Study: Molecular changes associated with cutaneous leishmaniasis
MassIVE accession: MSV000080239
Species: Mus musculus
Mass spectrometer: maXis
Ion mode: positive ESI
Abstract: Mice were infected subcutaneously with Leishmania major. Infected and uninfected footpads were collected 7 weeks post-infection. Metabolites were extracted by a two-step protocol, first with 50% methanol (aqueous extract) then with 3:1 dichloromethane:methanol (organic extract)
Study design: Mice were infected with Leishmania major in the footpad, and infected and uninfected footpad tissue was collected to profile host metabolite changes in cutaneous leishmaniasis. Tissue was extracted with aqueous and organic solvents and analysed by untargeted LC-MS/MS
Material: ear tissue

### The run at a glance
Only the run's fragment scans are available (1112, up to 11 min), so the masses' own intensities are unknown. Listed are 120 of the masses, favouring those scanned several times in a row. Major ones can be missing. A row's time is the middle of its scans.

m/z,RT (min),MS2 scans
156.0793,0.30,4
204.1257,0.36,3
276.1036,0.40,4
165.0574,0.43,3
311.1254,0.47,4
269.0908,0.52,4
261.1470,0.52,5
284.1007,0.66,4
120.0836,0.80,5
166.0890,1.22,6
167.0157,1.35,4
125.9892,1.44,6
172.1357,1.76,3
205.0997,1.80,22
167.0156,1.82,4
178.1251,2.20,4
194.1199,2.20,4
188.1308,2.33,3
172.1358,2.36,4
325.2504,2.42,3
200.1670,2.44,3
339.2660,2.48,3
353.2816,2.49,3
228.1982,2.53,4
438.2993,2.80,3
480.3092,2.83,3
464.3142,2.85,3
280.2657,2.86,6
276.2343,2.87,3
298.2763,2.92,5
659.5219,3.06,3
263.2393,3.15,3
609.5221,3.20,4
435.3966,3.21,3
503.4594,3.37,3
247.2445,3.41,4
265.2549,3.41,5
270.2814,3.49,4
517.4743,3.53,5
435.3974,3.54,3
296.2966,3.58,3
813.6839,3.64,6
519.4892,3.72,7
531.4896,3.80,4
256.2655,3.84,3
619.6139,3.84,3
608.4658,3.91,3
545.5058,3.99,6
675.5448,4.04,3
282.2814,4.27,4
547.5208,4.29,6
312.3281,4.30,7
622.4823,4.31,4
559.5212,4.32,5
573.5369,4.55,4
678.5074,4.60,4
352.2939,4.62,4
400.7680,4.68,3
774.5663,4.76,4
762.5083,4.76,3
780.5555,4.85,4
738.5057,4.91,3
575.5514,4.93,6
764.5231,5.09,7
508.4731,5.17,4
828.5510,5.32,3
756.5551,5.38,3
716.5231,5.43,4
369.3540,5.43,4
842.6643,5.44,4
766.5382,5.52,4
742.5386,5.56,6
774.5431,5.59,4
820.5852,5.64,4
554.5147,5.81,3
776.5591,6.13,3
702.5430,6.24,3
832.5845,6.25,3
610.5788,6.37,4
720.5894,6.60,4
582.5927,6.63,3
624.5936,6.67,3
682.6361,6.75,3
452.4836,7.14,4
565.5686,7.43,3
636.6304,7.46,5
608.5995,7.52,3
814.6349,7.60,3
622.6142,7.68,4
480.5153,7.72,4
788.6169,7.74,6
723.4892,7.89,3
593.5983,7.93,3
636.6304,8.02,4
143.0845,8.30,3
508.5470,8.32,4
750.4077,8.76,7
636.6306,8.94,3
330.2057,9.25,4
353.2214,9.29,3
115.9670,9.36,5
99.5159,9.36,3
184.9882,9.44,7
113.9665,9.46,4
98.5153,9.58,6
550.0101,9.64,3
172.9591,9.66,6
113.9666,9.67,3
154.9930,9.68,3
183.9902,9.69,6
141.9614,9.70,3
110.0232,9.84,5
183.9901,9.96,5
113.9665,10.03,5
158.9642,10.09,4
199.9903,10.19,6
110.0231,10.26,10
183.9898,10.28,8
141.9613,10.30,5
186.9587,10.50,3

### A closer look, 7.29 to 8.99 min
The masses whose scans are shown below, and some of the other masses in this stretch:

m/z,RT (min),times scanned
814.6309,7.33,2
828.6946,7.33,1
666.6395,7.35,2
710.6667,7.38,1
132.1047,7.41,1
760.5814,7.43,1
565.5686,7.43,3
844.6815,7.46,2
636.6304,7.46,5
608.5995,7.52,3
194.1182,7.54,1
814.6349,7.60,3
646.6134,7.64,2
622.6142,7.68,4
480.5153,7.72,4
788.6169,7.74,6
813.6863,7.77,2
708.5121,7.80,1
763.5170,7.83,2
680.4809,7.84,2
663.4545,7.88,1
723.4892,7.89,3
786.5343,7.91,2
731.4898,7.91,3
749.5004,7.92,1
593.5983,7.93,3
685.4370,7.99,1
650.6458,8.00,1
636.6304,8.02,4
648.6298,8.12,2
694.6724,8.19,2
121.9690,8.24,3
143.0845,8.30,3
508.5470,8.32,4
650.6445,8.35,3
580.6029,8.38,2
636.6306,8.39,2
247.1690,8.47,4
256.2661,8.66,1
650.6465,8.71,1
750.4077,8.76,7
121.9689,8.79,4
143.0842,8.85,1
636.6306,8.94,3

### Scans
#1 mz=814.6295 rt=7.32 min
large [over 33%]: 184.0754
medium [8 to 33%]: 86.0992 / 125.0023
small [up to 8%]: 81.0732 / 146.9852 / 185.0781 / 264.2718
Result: Likely formula C46H88NO8P ([M+H]+, ion C46H89NO8P+). Confidence 0.98.
Peak assignments: 184.0754 C12H10NO+

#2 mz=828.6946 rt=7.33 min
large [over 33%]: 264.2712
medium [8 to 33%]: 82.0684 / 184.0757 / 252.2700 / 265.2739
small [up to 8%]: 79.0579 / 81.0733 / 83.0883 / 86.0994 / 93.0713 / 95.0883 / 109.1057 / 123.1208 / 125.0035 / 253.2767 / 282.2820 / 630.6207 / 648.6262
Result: Likely formula C48H93NO9 ([M+H]+, ion C48H94NO9+). Confidence 0.95. Class: Sphingolipids.
Peak assignments: 93.0713 C7H9+; 184.0757 C12H10NO+; 252.2700 C17H34N+; 264.2712 C18H34N+; 282.2820 C18H36NO+; 630.6207 C42H80NO2+; 648.6262 C42H82NO3+

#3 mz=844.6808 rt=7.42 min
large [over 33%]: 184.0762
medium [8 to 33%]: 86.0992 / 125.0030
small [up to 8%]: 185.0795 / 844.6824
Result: Likely formula C48H94NO8P ([M+H]+, ion C48H95NO8P+). Confidence 0.98. Class: Glycerophospholipids.
Peak assignments: 184.0762 C12H10NO+

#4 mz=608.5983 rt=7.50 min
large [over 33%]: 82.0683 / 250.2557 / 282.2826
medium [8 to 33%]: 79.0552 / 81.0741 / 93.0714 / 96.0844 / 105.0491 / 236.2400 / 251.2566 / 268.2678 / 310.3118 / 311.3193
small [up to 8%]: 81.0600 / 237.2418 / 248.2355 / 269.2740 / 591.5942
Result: Likely the lipid Cer 39:1;O2 (C39H77NO3, [M+H]+). Some main peaks are unassigned, so the spectrum may be mixed.

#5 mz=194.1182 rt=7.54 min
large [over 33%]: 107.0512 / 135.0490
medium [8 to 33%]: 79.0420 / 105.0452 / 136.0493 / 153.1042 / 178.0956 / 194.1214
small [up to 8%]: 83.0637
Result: Tentative composition C11H16NO2+. A better scan would help confirm this. Some main peaks are unassigned, so the spectrum may be mixed.

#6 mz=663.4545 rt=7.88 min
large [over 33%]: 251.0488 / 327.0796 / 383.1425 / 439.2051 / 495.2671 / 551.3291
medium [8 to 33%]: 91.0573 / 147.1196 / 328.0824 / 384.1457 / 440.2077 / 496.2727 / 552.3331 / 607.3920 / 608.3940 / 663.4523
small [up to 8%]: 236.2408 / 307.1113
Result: Level 3: C42H63O4P | [M+H]+ | Tris(2,4-di-tert-butylphenyl)phosphate or isomer | CC(C)(C)c1ccc(OP(=O)(Oc2ccc(C(C)(C)C)cc2C(C)(C)C)Oc2ccc(C(C)(C)C)cc2C(C)(C)C)c(C(C)(C)C)c1. (Organic phosphoric acids and derivatives).
Peak assignments: 383.1425 C22H24O4P+; 439.2051 C26H32O4P+; 495.2671 C30H40O4P+; 551.3291 C34H48O4P+; 607.3920 C38H56O4P+ (loss of C4H8); 663.4523 precursor

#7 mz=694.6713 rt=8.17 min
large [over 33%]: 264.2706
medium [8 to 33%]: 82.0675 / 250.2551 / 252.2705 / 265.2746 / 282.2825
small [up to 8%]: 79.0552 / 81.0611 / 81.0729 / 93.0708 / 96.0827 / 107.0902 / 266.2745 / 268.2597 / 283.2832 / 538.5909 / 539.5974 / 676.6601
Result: Likely formula C44H87NO4 ([M+H]+, ion C44H88NO4+). Confidence 0.93.
Peak assignments: 79.0552 C6H7+; 93.0708 C7H9+; 250.2551 C17H32N+; 252.2705 C17H34N+; 264.2706 C18H34N+; 538.5909 C36H76NO+; 676.6601 C44H86NO3+ (loss of H2O)

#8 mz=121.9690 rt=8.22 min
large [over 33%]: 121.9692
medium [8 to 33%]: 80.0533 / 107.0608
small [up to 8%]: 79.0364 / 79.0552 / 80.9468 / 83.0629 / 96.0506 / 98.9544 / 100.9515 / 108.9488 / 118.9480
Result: Likely iron adduct ion: FeC4H4N+. A better scan would help confirm this. Confidence 0.94.

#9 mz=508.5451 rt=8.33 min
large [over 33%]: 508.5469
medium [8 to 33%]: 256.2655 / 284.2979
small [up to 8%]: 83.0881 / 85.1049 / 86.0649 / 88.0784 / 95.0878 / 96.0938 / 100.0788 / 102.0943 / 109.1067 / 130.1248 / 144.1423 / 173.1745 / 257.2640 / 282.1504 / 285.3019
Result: Tentative composition C34H70NO+. A better scan would help confirm this. Confidence 0.72.
Candidates for C34H69NO [M+H]+, with the chance of each: 25% N-octadecylhexadecanamide, CCCCCCCCCCCCCCCCCCNC(=O)CCCCCCCCCCCCCCC; 5% N-hexadecyloctadecanamide, CCCCCCCCCCCCCCCCCC(=O)NCCCCCCCCCCCCCCCC; 70% other
Peak assignments: 256.2655 C16H34NO+; 284.2979 C18H38NO+; 508.5469 precursor

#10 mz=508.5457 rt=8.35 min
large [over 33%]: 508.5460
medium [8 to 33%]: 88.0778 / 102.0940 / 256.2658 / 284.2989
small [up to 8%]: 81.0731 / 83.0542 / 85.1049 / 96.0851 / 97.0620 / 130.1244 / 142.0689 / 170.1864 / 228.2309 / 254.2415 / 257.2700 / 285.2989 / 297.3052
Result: Tentative composition C34H70NO+. A better scan would help confirm this.

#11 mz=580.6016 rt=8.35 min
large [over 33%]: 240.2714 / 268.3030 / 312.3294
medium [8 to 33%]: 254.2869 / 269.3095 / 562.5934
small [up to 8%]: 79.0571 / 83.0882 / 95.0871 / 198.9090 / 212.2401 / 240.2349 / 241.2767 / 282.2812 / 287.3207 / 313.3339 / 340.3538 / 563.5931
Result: The ion is C38H78NO2+. A better scan would help confirm this. Some main peaks are unassigned, so the spectrum may be mixed.

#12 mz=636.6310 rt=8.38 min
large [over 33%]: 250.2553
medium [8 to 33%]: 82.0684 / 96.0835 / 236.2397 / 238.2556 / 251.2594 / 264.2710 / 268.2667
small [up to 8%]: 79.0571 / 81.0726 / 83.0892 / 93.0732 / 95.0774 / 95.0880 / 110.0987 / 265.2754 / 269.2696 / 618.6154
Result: Likely formula C41H81NO3 ([M+H]+, ion C41H82NO3+). Confidence 0.90.
Peak assignments: 236.2397 C16H30N+; 238.2556 C16H32N+; 250.2553 C17H32N+; 264.2710 C18H34N+; 618.6154 C41H80NO2+ (loss of H2O)

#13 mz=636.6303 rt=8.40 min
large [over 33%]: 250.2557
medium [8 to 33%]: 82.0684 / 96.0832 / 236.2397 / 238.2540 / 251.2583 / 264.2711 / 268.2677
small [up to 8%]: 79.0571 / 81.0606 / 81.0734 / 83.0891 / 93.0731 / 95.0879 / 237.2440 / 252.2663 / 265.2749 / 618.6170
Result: Likely formula C41H81NO3 ([M+H]+, ion C41H82NO3+). Confidence 0.90.
Peak assignments: 236.2397 C16H30N+; 238.2540 C16H32N+; 250.2557 C17H32N+; 264.2711 C18H34N+; 618.6170 C41H80NO2+ (loss of H2O)

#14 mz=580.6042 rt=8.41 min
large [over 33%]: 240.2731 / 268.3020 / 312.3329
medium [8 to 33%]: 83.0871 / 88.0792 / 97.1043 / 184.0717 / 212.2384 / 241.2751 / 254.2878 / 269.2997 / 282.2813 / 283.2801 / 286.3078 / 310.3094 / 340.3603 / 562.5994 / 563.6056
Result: Tentative composition C38H78NO2+.

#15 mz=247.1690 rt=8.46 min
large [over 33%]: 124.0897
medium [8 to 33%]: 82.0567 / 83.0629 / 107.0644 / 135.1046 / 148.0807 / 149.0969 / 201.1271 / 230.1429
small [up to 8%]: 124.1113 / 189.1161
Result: Tentative composition C16H23O2+. A better scan would help confirm this. Confidence 0.78.
Peak assignments: 149.0969 C10H13O+ (loss of C6H10O); 201.1271 C14H17O+ (loss of C2H6O)

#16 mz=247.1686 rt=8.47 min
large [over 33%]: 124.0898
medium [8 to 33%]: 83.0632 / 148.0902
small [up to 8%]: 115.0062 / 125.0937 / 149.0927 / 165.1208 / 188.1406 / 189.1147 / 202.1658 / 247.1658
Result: Tentative composition C16H23O2+. A better scan would help confirm this. Confidence 0.75.

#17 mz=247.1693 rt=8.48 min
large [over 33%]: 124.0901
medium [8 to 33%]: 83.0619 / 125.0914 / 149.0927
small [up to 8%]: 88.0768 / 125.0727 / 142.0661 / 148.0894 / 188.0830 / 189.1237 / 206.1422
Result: Tentative composition C16H23O2+. A better scan would help confirm this. Some main peaks are unassigned, so the spectrum may be mixed.

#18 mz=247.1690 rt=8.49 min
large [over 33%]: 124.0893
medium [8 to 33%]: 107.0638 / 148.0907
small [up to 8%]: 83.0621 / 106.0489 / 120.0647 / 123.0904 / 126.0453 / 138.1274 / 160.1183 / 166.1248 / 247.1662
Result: Tentative composition C16H23O2+. A better scan would help confirm this. Confidence 0.76.

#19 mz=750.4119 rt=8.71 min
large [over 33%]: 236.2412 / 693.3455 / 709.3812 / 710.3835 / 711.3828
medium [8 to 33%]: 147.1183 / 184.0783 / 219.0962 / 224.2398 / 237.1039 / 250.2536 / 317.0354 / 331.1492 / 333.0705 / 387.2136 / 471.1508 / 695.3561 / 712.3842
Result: No annotation.

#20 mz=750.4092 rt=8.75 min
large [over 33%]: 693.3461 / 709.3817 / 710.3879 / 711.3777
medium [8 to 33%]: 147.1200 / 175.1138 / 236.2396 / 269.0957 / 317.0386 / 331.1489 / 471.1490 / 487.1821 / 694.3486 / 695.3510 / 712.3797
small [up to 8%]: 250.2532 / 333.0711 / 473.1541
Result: Candidate ion formulas, none certain: C39H60NO13+, score 0.15.

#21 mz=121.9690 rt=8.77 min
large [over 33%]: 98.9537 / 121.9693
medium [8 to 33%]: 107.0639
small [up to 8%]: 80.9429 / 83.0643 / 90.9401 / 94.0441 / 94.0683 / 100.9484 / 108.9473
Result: Likely inorganic or metal-containing ion. Confidence 0.80.

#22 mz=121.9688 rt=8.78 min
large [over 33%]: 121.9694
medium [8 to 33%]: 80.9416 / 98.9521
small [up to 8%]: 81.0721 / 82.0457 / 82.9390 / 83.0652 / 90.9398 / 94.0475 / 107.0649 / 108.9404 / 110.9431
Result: Likely iron adduct ion: FeC4H4N+. A better scan would help confirm this. Confidence 0.94.

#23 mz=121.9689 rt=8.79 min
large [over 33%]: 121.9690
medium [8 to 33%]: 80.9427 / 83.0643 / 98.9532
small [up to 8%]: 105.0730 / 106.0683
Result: Likely iron adduct ion: FeC4H4N+. A better scan would help confirm this. Confidence 0.94.

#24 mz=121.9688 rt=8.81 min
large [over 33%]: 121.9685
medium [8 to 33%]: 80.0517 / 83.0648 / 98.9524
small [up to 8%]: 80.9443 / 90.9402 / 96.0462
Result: Likely iron adduct ion: FeC4H4N+. Confidence 0.96.

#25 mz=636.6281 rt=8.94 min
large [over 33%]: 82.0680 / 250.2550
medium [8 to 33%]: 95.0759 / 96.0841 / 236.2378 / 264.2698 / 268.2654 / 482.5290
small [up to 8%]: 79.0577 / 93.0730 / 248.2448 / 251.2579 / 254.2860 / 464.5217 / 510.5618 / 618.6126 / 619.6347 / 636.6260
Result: Likely formula C41H81NO3 ([M+H]+, ion C41H82NO3+). Confidence 0.87.
Peak assignments: 236.2378 C16H30N+; 250.2550 C17H32N+; 254.2860 C17H36N+; 264.2698 C18H34N+; 268.2654 C17H34NO+; 464.5217 C32H66N+; 482.5290 C32H68NO+; 510.5618 C34H72NO+; 636.6260 precursor

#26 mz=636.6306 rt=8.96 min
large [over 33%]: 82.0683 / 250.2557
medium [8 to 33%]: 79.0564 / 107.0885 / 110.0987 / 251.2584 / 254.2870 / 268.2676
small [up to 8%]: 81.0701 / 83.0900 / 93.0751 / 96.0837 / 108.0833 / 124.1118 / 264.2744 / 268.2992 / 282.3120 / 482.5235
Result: Likely formula C41H81NO3 ([M+H]+, ion C41H82NO3+). Confidence 0.85.
Peak assignments: 81.0701 C6H9+; 124.1118 C8H14N+; 250.2557 C17H32N+; 254.2870 C17H36N+; 268.2992 C18H38N+

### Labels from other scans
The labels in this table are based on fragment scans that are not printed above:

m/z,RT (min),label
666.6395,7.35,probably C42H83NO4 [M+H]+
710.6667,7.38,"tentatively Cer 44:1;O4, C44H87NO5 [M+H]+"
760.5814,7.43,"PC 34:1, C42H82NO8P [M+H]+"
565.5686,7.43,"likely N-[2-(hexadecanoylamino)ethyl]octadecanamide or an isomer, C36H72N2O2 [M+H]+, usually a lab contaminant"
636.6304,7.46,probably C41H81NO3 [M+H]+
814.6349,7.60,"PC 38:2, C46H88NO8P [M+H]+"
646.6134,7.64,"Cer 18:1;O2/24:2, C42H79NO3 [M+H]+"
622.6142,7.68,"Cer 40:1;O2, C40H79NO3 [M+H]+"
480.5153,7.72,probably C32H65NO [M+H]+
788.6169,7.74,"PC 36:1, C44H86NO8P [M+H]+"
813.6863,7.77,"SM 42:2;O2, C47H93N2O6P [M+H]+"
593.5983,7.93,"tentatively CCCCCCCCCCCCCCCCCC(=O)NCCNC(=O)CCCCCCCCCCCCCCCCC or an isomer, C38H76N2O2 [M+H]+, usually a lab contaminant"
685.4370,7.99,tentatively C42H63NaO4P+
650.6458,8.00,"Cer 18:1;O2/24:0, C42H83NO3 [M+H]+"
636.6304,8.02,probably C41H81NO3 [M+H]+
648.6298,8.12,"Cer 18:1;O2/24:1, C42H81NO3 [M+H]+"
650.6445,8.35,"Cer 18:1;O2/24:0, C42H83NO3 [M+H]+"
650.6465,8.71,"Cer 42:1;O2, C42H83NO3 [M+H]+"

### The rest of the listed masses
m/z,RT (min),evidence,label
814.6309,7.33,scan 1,probably C46H88NO8P [M+H]+
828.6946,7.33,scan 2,probably C48H93NO9 [M+H]+
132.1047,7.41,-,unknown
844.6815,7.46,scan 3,probably C48H94NO8P [M+H]+
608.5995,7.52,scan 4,"likely Cer 39:1;O2, C39H77NO3 [M+H]+ (the spectrum may be mixed)"
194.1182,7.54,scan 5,tentatively C11H16NO2+ (the spectrum may be mixed)
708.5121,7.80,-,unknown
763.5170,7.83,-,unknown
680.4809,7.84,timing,"probably [M+NH4]+ of the molecule that gives 663.4545 (tentatively Tris(2,4-di-tert-butylphenyl)phosphate or an isomer), usually a lab contaminant"
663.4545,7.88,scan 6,"tentatively Tris(2,4-di-tert-butylphenyl)phosphate or an isomer, C42H63O4P [M+H]+, usually a lab contaminant"
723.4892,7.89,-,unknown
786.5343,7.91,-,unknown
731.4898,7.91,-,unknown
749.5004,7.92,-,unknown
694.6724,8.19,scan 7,probably C44H87NO4 [M+H]+
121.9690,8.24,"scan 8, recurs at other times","probably an iron adduct ion (perhaps background, or a peak's tail)"
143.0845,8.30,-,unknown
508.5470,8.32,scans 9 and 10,tentatively C34H70NO+
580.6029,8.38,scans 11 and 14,probably C38H78NO2+ (the spectrum may be mixed)
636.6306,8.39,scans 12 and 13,probably C41H81NO3 [M+H]+
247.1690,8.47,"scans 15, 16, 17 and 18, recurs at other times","tentatively C16H23O2+ (perhaps background, or a peak's tail)"
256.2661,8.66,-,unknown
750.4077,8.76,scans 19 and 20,unknown
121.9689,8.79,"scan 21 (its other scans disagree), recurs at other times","probably an inorganic or metal-containing ion (perhaps background, or a peak's tail)"
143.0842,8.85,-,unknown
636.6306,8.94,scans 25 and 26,probably C41H81NO3 [M+H]+

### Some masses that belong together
- At 7.88 min, 2 masses probably come from one molecule, tentatively Tris(2,4-di-tert-butylphenyl)phosphate or an isomer (C42H63O4P), usually a lab contaminant: 663.4545 [M+H]+ and 680.4809 [M+NH4]+.